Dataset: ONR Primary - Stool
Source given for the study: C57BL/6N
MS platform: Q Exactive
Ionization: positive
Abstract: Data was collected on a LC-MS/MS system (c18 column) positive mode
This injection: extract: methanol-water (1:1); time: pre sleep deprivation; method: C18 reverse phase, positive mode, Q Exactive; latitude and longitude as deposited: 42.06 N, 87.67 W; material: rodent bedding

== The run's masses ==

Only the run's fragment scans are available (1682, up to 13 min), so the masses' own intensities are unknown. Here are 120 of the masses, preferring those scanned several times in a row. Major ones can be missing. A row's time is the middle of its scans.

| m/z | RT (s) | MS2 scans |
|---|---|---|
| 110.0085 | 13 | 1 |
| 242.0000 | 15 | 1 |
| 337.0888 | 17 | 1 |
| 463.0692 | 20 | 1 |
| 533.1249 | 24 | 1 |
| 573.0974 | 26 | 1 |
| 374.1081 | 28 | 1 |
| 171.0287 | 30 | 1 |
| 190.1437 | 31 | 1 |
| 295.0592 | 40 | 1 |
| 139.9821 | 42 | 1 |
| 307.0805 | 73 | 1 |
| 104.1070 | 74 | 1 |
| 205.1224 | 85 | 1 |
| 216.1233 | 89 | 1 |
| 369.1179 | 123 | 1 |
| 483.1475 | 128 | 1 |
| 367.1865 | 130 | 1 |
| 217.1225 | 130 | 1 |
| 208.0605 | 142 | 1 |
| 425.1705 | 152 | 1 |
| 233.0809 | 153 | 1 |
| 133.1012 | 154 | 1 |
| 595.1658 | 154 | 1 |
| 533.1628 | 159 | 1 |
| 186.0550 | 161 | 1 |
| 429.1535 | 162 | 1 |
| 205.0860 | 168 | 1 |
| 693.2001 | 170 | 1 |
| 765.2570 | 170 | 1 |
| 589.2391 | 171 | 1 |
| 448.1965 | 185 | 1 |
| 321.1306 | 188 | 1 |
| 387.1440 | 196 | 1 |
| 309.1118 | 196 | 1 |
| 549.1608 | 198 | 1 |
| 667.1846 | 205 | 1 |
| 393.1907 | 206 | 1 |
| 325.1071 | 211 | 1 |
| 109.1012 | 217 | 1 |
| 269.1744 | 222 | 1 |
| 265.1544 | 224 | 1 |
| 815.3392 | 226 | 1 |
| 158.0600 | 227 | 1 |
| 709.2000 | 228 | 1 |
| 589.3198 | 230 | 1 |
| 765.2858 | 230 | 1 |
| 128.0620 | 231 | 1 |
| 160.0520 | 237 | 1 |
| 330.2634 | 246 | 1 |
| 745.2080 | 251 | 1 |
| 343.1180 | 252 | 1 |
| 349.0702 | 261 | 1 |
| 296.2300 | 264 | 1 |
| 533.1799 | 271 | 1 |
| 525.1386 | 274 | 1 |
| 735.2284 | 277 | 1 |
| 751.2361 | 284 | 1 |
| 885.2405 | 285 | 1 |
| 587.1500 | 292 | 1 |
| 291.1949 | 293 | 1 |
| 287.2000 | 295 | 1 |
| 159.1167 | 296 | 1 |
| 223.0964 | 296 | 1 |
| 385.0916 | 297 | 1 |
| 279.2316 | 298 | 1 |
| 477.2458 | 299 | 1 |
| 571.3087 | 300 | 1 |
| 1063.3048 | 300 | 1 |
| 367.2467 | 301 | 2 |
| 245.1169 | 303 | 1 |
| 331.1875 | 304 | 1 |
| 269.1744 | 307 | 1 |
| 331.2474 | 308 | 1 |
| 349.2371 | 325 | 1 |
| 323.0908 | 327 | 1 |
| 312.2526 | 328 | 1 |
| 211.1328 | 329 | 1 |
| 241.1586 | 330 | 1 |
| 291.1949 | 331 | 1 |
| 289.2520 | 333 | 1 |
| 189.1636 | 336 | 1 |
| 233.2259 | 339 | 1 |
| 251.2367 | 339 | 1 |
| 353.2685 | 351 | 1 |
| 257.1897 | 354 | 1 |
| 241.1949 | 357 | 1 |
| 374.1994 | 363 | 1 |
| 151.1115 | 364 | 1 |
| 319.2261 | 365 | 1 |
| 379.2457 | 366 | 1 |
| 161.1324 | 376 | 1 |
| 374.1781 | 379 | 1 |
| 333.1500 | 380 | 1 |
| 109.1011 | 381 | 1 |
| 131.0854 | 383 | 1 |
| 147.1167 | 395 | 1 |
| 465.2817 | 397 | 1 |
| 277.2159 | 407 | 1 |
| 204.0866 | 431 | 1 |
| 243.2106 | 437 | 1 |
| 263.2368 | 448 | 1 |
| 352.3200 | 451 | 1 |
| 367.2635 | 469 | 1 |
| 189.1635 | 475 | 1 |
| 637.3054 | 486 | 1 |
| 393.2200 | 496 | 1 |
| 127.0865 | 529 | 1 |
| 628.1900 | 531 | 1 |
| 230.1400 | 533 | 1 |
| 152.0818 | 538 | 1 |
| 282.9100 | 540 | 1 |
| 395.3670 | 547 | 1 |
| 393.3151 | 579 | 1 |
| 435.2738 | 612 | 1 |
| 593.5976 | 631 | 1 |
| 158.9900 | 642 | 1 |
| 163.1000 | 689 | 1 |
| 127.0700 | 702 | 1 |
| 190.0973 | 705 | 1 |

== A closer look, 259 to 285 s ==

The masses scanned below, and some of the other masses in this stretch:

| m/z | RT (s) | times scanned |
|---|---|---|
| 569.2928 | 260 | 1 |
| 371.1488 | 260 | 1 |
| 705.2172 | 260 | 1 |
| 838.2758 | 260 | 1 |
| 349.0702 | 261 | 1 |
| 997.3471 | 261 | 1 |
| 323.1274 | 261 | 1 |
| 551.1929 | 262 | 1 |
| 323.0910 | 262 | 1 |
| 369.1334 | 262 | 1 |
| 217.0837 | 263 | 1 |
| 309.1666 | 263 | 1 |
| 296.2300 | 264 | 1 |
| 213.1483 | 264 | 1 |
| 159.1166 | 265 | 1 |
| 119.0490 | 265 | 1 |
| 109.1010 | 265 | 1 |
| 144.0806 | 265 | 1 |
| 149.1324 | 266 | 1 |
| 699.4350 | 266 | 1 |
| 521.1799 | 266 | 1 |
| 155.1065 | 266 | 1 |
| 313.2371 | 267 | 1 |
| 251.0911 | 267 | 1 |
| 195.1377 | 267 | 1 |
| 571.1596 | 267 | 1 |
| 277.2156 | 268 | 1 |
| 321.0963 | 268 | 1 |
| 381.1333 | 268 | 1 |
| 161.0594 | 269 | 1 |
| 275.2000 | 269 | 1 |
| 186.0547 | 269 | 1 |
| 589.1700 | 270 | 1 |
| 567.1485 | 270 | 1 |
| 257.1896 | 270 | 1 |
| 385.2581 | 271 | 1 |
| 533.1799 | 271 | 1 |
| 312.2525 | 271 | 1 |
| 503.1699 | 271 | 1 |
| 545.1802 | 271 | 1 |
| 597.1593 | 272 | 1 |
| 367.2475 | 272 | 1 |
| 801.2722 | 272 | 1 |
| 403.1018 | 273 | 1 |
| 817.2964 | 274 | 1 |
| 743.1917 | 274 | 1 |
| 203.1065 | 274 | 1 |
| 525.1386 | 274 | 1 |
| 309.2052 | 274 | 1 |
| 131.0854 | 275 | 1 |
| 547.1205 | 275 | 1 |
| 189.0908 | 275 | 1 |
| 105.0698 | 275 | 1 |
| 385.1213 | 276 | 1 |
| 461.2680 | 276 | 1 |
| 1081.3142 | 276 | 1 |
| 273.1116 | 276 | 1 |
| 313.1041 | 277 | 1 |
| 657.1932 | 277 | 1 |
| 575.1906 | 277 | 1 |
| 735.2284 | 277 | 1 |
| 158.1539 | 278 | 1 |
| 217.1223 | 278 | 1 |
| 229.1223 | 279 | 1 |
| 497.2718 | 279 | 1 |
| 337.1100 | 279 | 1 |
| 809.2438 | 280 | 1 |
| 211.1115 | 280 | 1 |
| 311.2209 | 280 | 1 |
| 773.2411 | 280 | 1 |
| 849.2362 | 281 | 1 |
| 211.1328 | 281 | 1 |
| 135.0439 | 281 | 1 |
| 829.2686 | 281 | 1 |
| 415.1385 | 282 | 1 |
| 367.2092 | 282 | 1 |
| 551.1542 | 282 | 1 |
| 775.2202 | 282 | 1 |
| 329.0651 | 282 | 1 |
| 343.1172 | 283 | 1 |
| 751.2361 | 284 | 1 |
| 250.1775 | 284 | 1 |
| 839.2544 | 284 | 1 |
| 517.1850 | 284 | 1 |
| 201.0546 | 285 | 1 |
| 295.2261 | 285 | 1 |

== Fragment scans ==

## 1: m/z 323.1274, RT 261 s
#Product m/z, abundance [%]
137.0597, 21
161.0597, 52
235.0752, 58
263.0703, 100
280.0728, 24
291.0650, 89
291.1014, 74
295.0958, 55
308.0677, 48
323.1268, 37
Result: Composition C20H19O4+; not identified further. Estimated probability 1.00.
Peaks: 137.0597 C8H9O2+ (C12H10O2 lost); 161.0597 C10H9O2+ (C10H10O2 lost); 235.0752 C16H11O2+ (C4H8O2 lost); 263.0703 C17H11O3+ (C3H8O lost); 280.0728 C17H12O4+•; 291.1014 C19H15O3+ (CH4O lost); 295.0958 C18H15O4+ (C2H4 lost); 323.1268 C20H19O4+ (precursor)

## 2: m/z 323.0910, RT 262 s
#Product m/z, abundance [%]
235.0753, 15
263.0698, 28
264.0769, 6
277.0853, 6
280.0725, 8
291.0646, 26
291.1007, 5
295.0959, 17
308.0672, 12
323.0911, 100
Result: Composition C19H15O5+; not identified further. Estimated probability 1.00.
Peaks: 235.0753 C16H11O2+ (C3H4O3 lost); 263.0698 C17H11O3+ (C2H4O2 lost); 277.0853 C18H13O3+ (CH2O2 lost); 280.0725 C17H12O4+•; 291.0646 C18H11O4+ (CH4O lost); 295.0959 C18H15O4+ (CO lost); 308.0672 C18H12O5+•; 323.0911 C19H15O5+ (precursor)

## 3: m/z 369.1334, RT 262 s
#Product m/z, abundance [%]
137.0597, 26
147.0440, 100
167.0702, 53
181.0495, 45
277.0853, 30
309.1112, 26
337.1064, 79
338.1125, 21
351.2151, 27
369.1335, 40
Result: Ion formula probably C21H21O6+. Estimated probability 0.78.
Peaks: 137.0597 C8H9O2+; 147.0440 C9H7O2+; 167.0702 C9H11O3+; 181.0495 C9H9O4+ (C12H12O2 lost); 277.0853 C18H13O3+ (C3H8O3 lost); 309.1112 C19H17O4+ (C2H4O2 lost); 337.1064 C20H17O5+ (CH4O lost); 369.1335 C21H21O6+ (precursor)

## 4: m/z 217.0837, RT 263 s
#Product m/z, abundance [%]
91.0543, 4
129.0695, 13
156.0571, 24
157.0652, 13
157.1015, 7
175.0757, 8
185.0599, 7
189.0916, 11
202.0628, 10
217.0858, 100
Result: Likely formula C13H12O3 ([M+H]+, ion C13H13O3+). Estimated probability 0.79.
Peaks: 91.0543 C7H7+ (C6H6O3 lost); 129.0695 C10H9+ (C3H4O3 lost); 156.0571 C11H8O+•; 157.0652 C11H9O+ (C2H4O2 lost); 175.0757 C11H11O2+ (C2H2O lost); 185.0599 C12H9O2+ (CH4O lost); 189.0916 C12H13O2+ (CO lost); 202.0628 C12H10O3+•; 217.0858 C13H13O3+ (precursor)

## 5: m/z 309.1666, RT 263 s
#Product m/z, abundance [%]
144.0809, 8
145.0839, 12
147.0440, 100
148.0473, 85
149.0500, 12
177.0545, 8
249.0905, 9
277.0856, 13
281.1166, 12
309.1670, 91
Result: Composition C15H26NaO5+; not identified further. A better scan would help confirm this.

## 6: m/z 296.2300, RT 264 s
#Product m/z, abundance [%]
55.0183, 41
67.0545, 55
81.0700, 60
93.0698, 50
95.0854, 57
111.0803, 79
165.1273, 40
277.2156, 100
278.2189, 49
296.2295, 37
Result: Tentatively the lipid FA 18:3;O (C18H30O3, [M+H]+). The selected precursor is its M+1 isotope peak. Estimated probability 0.51.

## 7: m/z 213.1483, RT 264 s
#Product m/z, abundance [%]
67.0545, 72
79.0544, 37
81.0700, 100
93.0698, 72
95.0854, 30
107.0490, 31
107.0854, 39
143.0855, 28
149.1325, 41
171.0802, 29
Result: Composition C12H21O3+; not identified further. Estimated probability 1.00.
Peaks: 67.0545 C5H7+ (C7H14O3 lost); 79.0544 C6H7+ (C6H14O3 lost); 81.0700 C6H9+ (C6H12O3 lost); 93.0698 C7H9+ (C5H12O3 lost); 95.0854 C7H11+ (C5H10O3 lost); 107.0490 C7H7O+; 107.0854 C8H11+ (C4H10O3 lost); 143.0855 C11H11+; 149.1325 C11H17+ (CH2O2 + H2O lost)

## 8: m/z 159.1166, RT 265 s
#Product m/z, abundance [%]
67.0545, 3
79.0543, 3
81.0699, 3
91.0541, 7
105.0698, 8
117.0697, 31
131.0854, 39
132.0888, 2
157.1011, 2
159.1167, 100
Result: Composition C12H15+; not identified further. Estimated probability 1.00.
Peaks: 67.0545 C5H7+ (C7H8 lost); 79.0543 C6H7+ (C6H8 lost); 81.0699 C6H9+ (C6H6 lost); 91.0541 C7H7+ (C5H8 lost); 105.0698 C8H9+ (C4H6 lost); 117.0697 C9H9+ (C3H6 lost); 131.0854 C10H11+ (C2H4 lost); 159.1167 C12H15+ (precursor)

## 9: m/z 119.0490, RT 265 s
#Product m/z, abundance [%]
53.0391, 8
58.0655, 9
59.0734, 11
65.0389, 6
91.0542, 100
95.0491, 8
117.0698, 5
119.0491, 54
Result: Composition C8H7O+; not identified further. Estimated probability 1.00.
Peaks: 53.0391 C4H5+ (C4H2O lost); 65.0389 C5H5+ (C3H2O lost); 91.0542 C7H7+ (CO lost); 119.0491 C8H7O+ (precursor)

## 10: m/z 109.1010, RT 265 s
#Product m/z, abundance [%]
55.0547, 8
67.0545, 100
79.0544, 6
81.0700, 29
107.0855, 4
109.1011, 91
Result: Composition C8H13+; not identified further. Estimated probability 1.00.
Peaks: 55.0547 C4H7+ (C4H6 lost); 67.0545 C5H7+ (C3H6 lost); 79.0544 C6H7+ (C2H6 lost); 81.0700 C6H9+ (C2H4 lost); 109.1011 C8H13+ (precursor)

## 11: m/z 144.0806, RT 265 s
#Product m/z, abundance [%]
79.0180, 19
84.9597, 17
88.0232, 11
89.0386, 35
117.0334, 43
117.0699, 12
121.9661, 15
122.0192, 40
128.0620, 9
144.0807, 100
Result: Ion formula probably C10H10N+.

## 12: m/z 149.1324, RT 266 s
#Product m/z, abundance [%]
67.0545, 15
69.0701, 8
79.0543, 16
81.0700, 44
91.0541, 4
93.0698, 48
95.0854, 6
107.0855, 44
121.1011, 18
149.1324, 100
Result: Composition C11H17+; not identified further. Estimated probability 1.00.
Peaks: 67.0545 C5H7+ (C6H10 lost); 69.0701 C5H9+ (C6H8 lost); 79.0543 C6H7+ (C5H10 lost); 81.0700 C6H9+ (C5H8 lost); 91.0541 C7H7+ (C4H10 lost); 93.0698 C7H9+ (C4H8 lost); 95.0854 C7H11+ (C4H6 lost); 107.0855 C8H11+ (C3H6 lost); 121.1011 C9H13+ (C2H4 lost); 149.1324 C11H17+ (precursor)

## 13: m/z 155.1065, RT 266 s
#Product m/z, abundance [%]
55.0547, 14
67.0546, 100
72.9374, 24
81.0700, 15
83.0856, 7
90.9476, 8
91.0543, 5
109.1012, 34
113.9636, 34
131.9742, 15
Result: Likely formula C9H14O2 ([M+H]+, ion C9H15O2+). Estimated probability 0.92.
Peaks: 55.0547 C4H7+ (C5H8O2 lost); 67.0546 C5H7+ (C4H8O2 lost); 81.0700 C6H9+ (C3H6O2 lost); 83.0856 C6H11+ (C3H4O2 lost); 91.0543 C7H7+; 109.1012 C8H13+ (CH2O2 lost)

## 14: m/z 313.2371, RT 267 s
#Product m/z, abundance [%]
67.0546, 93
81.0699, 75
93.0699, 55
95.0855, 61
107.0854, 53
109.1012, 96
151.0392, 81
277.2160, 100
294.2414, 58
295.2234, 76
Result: Composition C18H33O4+; not identified further. Estimated probability 1.00.
Peaks: 67.0546 C5H7+; 81.0699 C6H9+; 93.0699 C7H9+; 95.0855 C7H11+; 107.0854 C8H11+; 109.1012 C8H13+; 277.2160 C18H29O2+ (2 H2O lost)

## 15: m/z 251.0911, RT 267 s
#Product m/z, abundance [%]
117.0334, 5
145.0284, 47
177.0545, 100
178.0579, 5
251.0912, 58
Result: Composition C13H15O5+; not identified further. Estimated probability 1.00. Likely class: Cinnamic acids and derivatives.
Ranked candidates: 0.17 COc1cc(C=CC(=O)OCC2CO2)ccc1O as [M+H]+; 0.16 1-feruloyl-glycerol, COc1cc(C=CC(=O)OCC(O)CO)ccc1O as [M+H-H2O]+; 0.67 none of these
Peaks: 117.0334 C8H5O+ (C5H10O4 lost); 145.0284 C9H5O2+ (C4H10O3 lost); 177.0545 C10H9O3+ (C3H6O2 lost); 251.0912 C13H15O5+ (precursor)

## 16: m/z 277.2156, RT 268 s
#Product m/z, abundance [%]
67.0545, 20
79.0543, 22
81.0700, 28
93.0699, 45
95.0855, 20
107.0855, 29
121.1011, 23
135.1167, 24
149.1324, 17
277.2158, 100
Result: Composition C18H29O2+; not identified further. Estimated probability 1.00.
Peaks: 67.0545 C5H7+; 79.0543 C6H7+ (C12H22O2 lost); 81.0700 C6H9+ (C12H20O2 lost); 93.0699 C7H9+ (C11H20O2 lost); 95.0855 C7H11+ (C11H18O2 lost); 107.0855 C8H11+ (C10H18O2 lost); 121.1011 C9H13+ (C9H16O2 lost); 135.1167 C10H15+ (C8H14O2 lost); 149.1324 C11H17+ (C7H12O2 lost); 277.2158 C18H29O2+ (precursor)

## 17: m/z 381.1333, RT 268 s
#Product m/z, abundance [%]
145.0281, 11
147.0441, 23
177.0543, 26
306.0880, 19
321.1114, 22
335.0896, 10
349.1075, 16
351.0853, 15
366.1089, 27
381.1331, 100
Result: Composition C22H21O6+; not identified further. Estimated probability 0.96.
Peaks: 145.0281 C9H5O2+; 147.0441 C9H7O2+; 177.0543 C10H9O3+; 306.0880 C19H14O4+•; 321.1114 C20H17O4+ (C2H4O2 lost); 349.1075 C21H17O5+ (CH4O lost); 351.0853 C20H15O6+ (C2H6 lost); 366.1089 C21H18O6+•; 381.1331 C22H21O6+ (precursor)

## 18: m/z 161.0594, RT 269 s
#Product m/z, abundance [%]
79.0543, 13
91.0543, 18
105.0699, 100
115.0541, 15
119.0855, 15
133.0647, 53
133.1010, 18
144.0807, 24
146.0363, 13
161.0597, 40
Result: Composition C10H9O2+; not identified further. Estimated probability 1.00.
Peaks: 79.0543 C6H7+ (C4H2O2 lost); 91.0543 C7H7+ (C3H2O2 lost); 105.0699 C8H9+ (C2O2 lost); 115.0541 C9H7+ (CH2O2 lost); 133.0647 C9H9O+ (CO lost); 146.0363 C9H6O2+•; 161.0597 C10H9O2+ (precursor)

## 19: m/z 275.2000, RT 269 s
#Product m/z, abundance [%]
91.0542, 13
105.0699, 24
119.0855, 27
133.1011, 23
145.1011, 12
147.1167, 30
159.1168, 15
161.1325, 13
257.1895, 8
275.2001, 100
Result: Composition C18H27O2+; not identified further. Estimated probability 1.00. Likely class: Fatty Acyls.
Peaks: 91.0542 C7H7+ (C11H20O2 lost); 105.0699 C8H9+ (C10H18O2 lost); 119.0855 C9H11+ (C9H16O2 lost); 133.1011 C10H13+ (C8H14O2 lost); 145.1011 C11H13+ (C7H14O2 lost); 147.1167 C11H15+ (C7H12O2 lost); 159.1168 C12H15+ (C6H12O2 lost); 161.1325 C12H17+ (C6H10O2 lost); 257.1895 C18H25O+ (H2O lost); 275.2001 C18H27O2+ (precursor)

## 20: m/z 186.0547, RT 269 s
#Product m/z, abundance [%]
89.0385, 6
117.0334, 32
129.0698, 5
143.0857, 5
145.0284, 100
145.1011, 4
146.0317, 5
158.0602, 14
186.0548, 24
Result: Composition C11H8NO2+; not identified further. Estimated probability 1.00.
Peaks: 89.0385 C7H5+ (C4H3NO2 lost); 117.0334 C8H5O+ (C3H3NO lost); 145.0284 C9H5O2+ (C2H3N lost); 158.0602 C10H8NO+ (CO lost); 186.0548 C11H8NO2+ (precursor)

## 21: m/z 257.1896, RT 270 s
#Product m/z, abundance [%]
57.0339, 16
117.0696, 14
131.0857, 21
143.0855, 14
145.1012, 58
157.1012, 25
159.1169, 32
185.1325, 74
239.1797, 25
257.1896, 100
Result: Composition C18H25O+; not identified further. Estimated probability 1.00.
Peaks: 57.0339 C3H5O+; 117.0696 C9H9+ (C9H16O lost); 131.0857 C10H11+ (C8H14O lost); 143.0855 C11H11+ (C7H14O lost); 145.1012 C11H13+ (C7H12O lost); 157.1012 C12H13+ (C6H12O lost); 159.1169 C12H15+ (C6H10O lost); 185.1325 C14H17+ (C4H8O lost); 239.1797 C18H23+ (H2O lost); 257.1896 C18H25O+ (precursor)

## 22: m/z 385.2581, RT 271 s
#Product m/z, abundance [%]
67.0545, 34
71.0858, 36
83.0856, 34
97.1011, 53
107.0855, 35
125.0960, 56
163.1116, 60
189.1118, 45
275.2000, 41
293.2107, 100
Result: Composition C21H37O6+; not identified further. Estimated probability 0.98.
Peaks: 67.0545 C5H7+; 71.0858 C5H11+; 83.0856 C6H11+; 97.1011 C7H13+; 107.0855 C8H11+; 125.0960 C8H13O+; 163.1116 C11H15O+; 189.1118 C9H17O4+ (C12H20O2 lost); 275.2000 C18H27O2+; 293.2107 C18H29O3+ (C3H8O3 lost)

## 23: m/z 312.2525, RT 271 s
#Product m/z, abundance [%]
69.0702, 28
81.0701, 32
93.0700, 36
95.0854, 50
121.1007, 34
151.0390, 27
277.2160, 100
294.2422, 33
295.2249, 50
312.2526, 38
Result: Composition C18H34NO3+; not identified further. Estimated probability 1.00.
Peaks: 69.0702 C5H9+; 81.0701 C6H9+; 93.0700 C7H9+; 95.0854 C7H11+; 121.1007 C9H13+ (C9H21NO3 lost); 277.2160 C18H29O2+ (H2O + NH3 lost); 294.2422 C18H32NO2+ (H2O lost); 312.2526 C18H34NO3+ (precursor)

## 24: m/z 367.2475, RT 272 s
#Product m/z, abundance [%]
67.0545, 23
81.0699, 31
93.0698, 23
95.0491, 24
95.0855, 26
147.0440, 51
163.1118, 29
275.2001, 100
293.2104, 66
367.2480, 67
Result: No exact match. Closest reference: FA 18:2;O3 ([M+H-H2O]+ 311.2217), shifted by +56.0262 (+C3H4O). (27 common, 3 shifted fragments) That gives C21H35O5+. The formula is firmer than the structure.
Peaks: 67.0545 C5H7+; 81.0699 C6H9+; 93.0698 C7H9+; 95.0491 C6H7O+; 95.0855 C7H11+; 163.1118 C11H15O+; 275.2001 C18H27O2+ (C3H8O3 lost); 293.2104 C18H29O3+ (C3H6O2 lost); 367.2480 C21H35O5+ (precursor)

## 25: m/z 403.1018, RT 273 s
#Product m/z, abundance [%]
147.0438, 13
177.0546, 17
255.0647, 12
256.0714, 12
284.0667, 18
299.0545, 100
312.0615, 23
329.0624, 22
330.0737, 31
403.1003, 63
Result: Likely formula C20H18O9 ([M+H]+, ion C20H19O9+). Estimated probability 0.96. Likely class: Flavonoids.
Peaks: 147.0438 C9H7O2+; 177.0546 C10H9O3+; 255.0647 C15H11O4+ (C5H8O5 lost); 284.0667 C16H12O5+•; 299.0545 C16H11O6+ (C4H8O3 lost); 312.0615 C17H12O6+•; 330.0737 C17H14O7+•; 403.1003 C20H19O9+ (precursor)

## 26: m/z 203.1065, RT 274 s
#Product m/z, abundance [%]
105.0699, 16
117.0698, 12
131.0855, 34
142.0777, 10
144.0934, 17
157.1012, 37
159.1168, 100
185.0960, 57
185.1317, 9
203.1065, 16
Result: Composition C13H15O2+; not identified further. Estimated probability 1.00.
Peaks: 105.0699 C8H9+ (C5H6O2 lost); 117.0698 C9H9+ (C4H6O2 lost); 131.0855 C10H11+ (C3H4O2 lost); 144.0934 C11H12+•; 157.1012 C12H13+ (CH2O2 lost); 159.1168 C12H15+ (CO2 lost); 185.0960 C13H13O+ (H2O lost); 203.1065 C13H15O2+ (precursor)

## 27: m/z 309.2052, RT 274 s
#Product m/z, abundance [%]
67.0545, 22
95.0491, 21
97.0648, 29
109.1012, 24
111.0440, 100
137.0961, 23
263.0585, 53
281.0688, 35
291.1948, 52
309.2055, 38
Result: Composition C18H29O4+; not identified further. Estimated probability 1.00.
Peaks: 67.0545 C5H7+; 95.0491 C6H7O+; 97.0648 C6H9O+; 109.1012 C8H13+; 111.0440 C6H7O2+ (C12H22O2 lost); 137.0961 C9H13O+ (C9H16O3 lost); 291.1948 C18H27O3+ (H2O lost); 309.2055 C18H29O4+ (precursor)

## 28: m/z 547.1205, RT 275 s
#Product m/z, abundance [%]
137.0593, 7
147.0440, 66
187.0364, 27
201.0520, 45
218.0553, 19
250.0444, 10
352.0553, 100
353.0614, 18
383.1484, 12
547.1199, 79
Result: Likely formula C27H24O11 ([M+Na]+, ion C27H24NaO11+). Estimated probability 0.95.
Peaks: 137.0593 C8H9O2+; 147.0440 C9H7O2+; 187.0364 C9H8NaO3+; 201.0520 C10H10NaO3+; 218.0553 C10H11NaO4+•; 352.0553 C17H13NaO7+•; 547.1199 C27H24NaO11+ (precursor)

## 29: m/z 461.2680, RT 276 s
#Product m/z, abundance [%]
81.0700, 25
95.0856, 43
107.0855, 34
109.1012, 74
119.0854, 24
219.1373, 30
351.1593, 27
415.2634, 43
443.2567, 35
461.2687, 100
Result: Ion formula probably C30H37O4+. Estimated probability 0.80.
Peaks: 81.0700 C6H9+; 95.0856 C7H11+; 107.0855 C8H11+; 109.1012 C8H13+; 119.0854 C9H11+; 219.1373 C14H19O2+; 351.1593 C22H23O4+ (C8H14 lost); 415.2634 C29H35O2+ (CH2O2 lost); 443.2567 C30H35O3+ (H2O lost); 461.2687 C30H37O4+ (precursor)

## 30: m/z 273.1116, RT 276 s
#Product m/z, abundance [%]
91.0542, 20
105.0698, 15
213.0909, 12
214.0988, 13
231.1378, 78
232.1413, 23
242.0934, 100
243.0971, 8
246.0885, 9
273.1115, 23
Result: Ion formula probably C16H17O4+. Estimated probability 0.80.
Peaks: 91.0542 C7H7+ (C9H10O4 lost); 105.0698 C8H9+ (C8H8O4 lost); 213.0909 C14H13O2+ (C2H4O2 lost); 214.0988 C14H14O2+•; 242.0934 C15H14O3+•; 273.1115 C16H17O4+ (precursor)

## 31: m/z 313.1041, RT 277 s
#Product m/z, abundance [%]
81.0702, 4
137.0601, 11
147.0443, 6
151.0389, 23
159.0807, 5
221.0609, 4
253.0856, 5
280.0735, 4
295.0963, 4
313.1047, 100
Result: Likely formula C16H18O5 ([M+Na]+, ion C16H18NaO5+). Estimated probability 0.73.
Peaks: 81.0702 C6H9+; 137.0601 C8H9O2+ (C8H9NaO3 lost); 147.0443 C9H7O2+ (C7H11NaO3 lost); 151.0389 C8H7O3+ (C8H11NaO2 lost); 159.0807 C11H11O+ (C5H7NaO4 lost); 253.0856 C16H13O3+; 313.1047 C16H18NaO5+ (precursor)

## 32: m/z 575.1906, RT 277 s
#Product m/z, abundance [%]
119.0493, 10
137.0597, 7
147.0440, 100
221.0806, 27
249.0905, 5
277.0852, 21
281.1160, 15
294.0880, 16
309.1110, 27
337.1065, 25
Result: Composition C32H31O10+; not identified further. Estimated probability 0.93.
Peaks: 119.0493 C8H7O+; 137.0597 C8H9O2+; 147.0440 C9H7O2+; 221.0806 C12H13O4+; 249.0905 C17H13O2+; 277.0852 C18H13O3+; 294.0880 C18H14O4+•; 309.1110 C19H17O4+; 337.1065 C20H17O5+

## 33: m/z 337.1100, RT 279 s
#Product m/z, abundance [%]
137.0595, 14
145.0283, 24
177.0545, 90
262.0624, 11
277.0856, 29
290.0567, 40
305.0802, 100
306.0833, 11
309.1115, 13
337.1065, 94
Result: Reads as calcium adduct ion (CaC17H19N3O2+). Estimated probability 0.64.

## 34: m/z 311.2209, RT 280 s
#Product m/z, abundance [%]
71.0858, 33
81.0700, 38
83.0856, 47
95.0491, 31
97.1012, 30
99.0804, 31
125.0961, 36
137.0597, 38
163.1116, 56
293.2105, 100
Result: Composition C18H31O4+; not identified further. Estimated probability 0.99.
Peaks: 71.0858 C5H11+; 81.0700 C6H9+; 83.0856 C6H11+; 95.0491 C6H7O+; 97.1012 C7H13+; 99.0804 C6H11O+; 125.0961 C8H13O+ (C10H18O3 lost); 137.0597 C8H9O2+ (C10H22O2 lost); 163.1116 C11H15O+ (C7H16O3 lost); 293.2105 C18H29O3+ (H2O lost)

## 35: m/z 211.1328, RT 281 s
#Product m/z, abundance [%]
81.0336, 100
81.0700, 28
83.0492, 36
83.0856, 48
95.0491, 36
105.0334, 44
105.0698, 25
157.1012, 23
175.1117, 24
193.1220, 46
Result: Composition C12H19O3+; not identified further. Estimated probability 1.00.
Peaks: 81.0336 C5H5O+ (C7H14O2 lost); 81.0700 C6H9+ (C6H10O3 lost); 83.0492 C5H7O+ (C7H12O2 lost); 83.0856 C6H11+ (C6H8O3 lost); 95.0491 C6H7O+ (C6H12O2 lost); 105.0334 C7H5O+; 105.0698 C8H9+ (C4H10O3 lost); 157.1012 C12H13+ (3 H2O lost); 175.1117 C12H15O+ (2 H2O lost); 193.1220 C12H17O2+ (H2O lost)

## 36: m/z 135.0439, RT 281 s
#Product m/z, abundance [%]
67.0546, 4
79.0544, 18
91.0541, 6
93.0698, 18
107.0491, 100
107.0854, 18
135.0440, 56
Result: Composition C8H7O2+; not identified further. Estimated probability 1.00.
Peaks: 79.0544 C6H7+ (C2O2 lost); 91.0541 C7H7+ (CO2 lost); 107.0491 C7H7O+ (CO lost); 135.0440 C8H7O2+ (precursor)

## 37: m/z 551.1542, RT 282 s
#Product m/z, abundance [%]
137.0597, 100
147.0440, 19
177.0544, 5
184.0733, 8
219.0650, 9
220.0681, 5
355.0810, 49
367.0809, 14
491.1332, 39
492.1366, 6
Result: Likely formula C29H26O11 ([M+H]+, ion C29H27O11+). Estimated probability 0.94.
Peaks: 137.0597 C8H9O2+; 147.0440 C9H7O2+; 177.0544 C10H9O3+; 219.0650 C12H11O4+; 355.0810 C19H15O7+ (C10H12O4 lost); 367.0809 C20H15O7+ (C9H12O4 lost); 491.1332 C27H23O9+ (C2H4O2 lost)

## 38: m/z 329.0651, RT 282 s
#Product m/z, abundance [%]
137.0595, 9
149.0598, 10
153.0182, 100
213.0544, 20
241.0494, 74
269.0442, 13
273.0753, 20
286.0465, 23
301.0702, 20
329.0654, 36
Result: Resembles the [M+H]+ spectrum of 4,6-dihydroxy-2-[(3-hydroxy-4-methoxyphenyl)methylidene]-1-benzofuran-3-one (COc1ccc(C=C2Oc3cc(O)cc(O)c3C2=O)cc1O, m/z 301.0707); the precursor differs by +CO. 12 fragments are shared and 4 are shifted. Formula C17H12O7, [M+H]+. The formula is firmer than the structure.
Peaks: 149.0598 C9H9O2+ (C8H4O5 lost); 153.0182 C7H5O4+ (C10H8O3 lost); 213.0544 C13H9O3+ (C4H4O4 lost); 241.0494 C14H9O4+ (C3H4O3 lost); 269.0442 C15H9O5+ (C2H4O2 lost); 273.0753 C15H13O5+ (C2O2 lost); 286.0465 C15H10O6+•; 301.0702 C16H13O6+ (CO lost); 329.0654 C17H13O7+ (precursor)

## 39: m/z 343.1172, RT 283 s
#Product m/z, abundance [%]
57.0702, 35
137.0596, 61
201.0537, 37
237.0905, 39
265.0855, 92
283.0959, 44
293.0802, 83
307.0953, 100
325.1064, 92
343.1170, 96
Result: Composition C19H19O6+; not identified further. Estimated probability 1.00.
Peaks: 57.0702 C4H9+; 137.0596 C8H9O2+; 201.0537 C12H9O3+ (C7H10O3 lost); 237.0905 C16H13O2+ (C3H6O4 lost); 265.0855 C17H13O3+ (C2H6O3 lost); 283.0959 C17H15O4+ (C2H4O2 lost); 293.0802 C18H13O4+; 307.0953 C19H15O4+ (2 H2O lost); 325.1064 C19H17O5+ (H2O lost); 343.1170 C19H19O6+ (precursor)

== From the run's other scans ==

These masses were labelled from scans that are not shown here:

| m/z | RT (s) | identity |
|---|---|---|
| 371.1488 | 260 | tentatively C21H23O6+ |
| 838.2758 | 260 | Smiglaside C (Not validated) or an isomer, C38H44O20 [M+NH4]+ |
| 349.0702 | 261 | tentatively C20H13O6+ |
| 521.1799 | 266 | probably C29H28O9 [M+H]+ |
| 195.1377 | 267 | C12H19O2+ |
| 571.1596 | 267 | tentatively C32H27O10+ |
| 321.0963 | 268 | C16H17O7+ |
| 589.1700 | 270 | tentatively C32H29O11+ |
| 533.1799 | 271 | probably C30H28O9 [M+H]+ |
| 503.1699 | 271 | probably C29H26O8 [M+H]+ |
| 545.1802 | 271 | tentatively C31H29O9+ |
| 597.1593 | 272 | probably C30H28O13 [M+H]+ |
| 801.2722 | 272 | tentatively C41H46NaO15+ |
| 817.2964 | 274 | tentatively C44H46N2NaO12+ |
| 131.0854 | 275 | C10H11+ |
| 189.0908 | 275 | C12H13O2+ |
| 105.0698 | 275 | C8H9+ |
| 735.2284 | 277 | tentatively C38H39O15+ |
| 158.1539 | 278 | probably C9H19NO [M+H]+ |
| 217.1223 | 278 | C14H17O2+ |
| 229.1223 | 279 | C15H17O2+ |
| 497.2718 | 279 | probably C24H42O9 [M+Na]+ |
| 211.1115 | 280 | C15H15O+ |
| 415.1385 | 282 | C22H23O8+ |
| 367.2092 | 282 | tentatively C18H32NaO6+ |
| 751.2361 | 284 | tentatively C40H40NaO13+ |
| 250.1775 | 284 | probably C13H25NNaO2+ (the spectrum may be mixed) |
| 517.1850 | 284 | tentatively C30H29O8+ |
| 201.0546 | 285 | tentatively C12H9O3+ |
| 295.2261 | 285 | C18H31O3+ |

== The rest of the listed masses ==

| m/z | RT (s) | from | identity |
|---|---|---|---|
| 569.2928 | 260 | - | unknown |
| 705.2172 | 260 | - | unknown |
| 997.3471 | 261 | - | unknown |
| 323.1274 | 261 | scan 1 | C20H19O4+ |
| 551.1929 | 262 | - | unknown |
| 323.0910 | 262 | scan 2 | C19H15O5+ |
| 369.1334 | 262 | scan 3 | tentatively C21H21O6+ |
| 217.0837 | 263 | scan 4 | probably C13H12O3 [M+H]+ |
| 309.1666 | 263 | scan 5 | probably C15H26NaO5+ |
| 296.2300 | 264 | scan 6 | perhaps an isotope peak of C18H31O3+ |
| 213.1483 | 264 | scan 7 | C12H21O3+ |
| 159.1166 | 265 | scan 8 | C12H15+ |
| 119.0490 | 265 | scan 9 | C8H7O+ |
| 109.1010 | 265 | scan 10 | C8H13+ |
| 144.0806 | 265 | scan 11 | tentatively C10H10N+ |
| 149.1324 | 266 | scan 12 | C11H17+ |
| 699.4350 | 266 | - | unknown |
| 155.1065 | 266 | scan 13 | probably C9H14O2 [M+H]+ |
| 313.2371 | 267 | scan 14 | C18H33O4+ |
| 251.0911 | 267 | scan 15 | C13H15O5+ |
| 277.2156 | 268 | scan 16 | C18H29O2+ |
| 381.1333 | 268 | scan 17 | C22H21O6+ |
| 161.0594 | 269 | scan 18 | C10H9O2+ |
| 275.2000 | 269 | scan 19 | C18H27O2+ |
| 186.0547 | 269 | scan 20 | C11H8NO2+ |
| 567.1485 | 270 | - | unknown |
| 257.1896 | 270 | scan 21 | C18H25O+ |
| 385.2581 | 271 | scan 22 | C21H37O6+ |
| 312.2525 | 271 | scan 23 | C18H34NO3+ |
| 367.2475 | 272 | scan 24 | C21H35O5+ |
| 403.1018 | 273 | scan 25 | probably C20H18O9 [M+H]+ |
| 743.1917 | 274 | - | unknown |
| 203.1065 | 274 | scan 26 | C13H15O2+ |
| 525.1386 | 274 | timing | probably [M+H]+ of the molecule that gives 547.1205 (C27H24O11) |
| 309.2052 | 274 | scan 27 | C18H29O4+ |
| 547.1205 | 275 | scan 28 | probably C27H24O11 [M+Na]+ |
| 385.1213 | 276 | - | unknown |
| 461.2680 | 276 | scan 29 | tentatively C30H37O4+ |
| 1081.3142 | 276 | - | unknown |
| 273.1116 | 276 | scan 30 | tentatively C16H17O4+ |
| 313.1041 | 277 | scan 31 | probably C16H18O5 [M+Na]+ |
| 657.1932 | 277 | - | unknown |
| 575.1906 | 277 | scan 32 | C32H31O10+ |
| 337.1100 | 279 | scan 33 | probably a calcium adduct ion |
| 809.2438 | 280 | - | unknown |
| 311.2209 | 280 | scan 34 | C18H31O4+ |
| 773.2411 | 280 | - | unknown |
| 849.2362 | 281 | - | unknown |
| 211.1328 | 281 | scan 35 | C12H19O3+ |
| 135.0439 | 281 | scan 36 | C8H7O2+ |
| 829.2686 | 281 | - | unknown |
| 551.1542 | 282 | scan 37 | probably C29H26O11 [M+H]+ |
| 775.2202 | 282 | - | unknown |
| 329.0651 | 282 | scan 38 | probably C17H12O7 [M+H]+ |
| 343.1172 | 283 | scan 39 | C19H19O6+ |
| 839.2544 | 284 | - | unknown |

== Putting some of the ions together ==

- At 275 s, 2 masses probably come from one molecule, C27H24O11: 547.1205 [M+Na]+ and 525.1386 [M+H]+.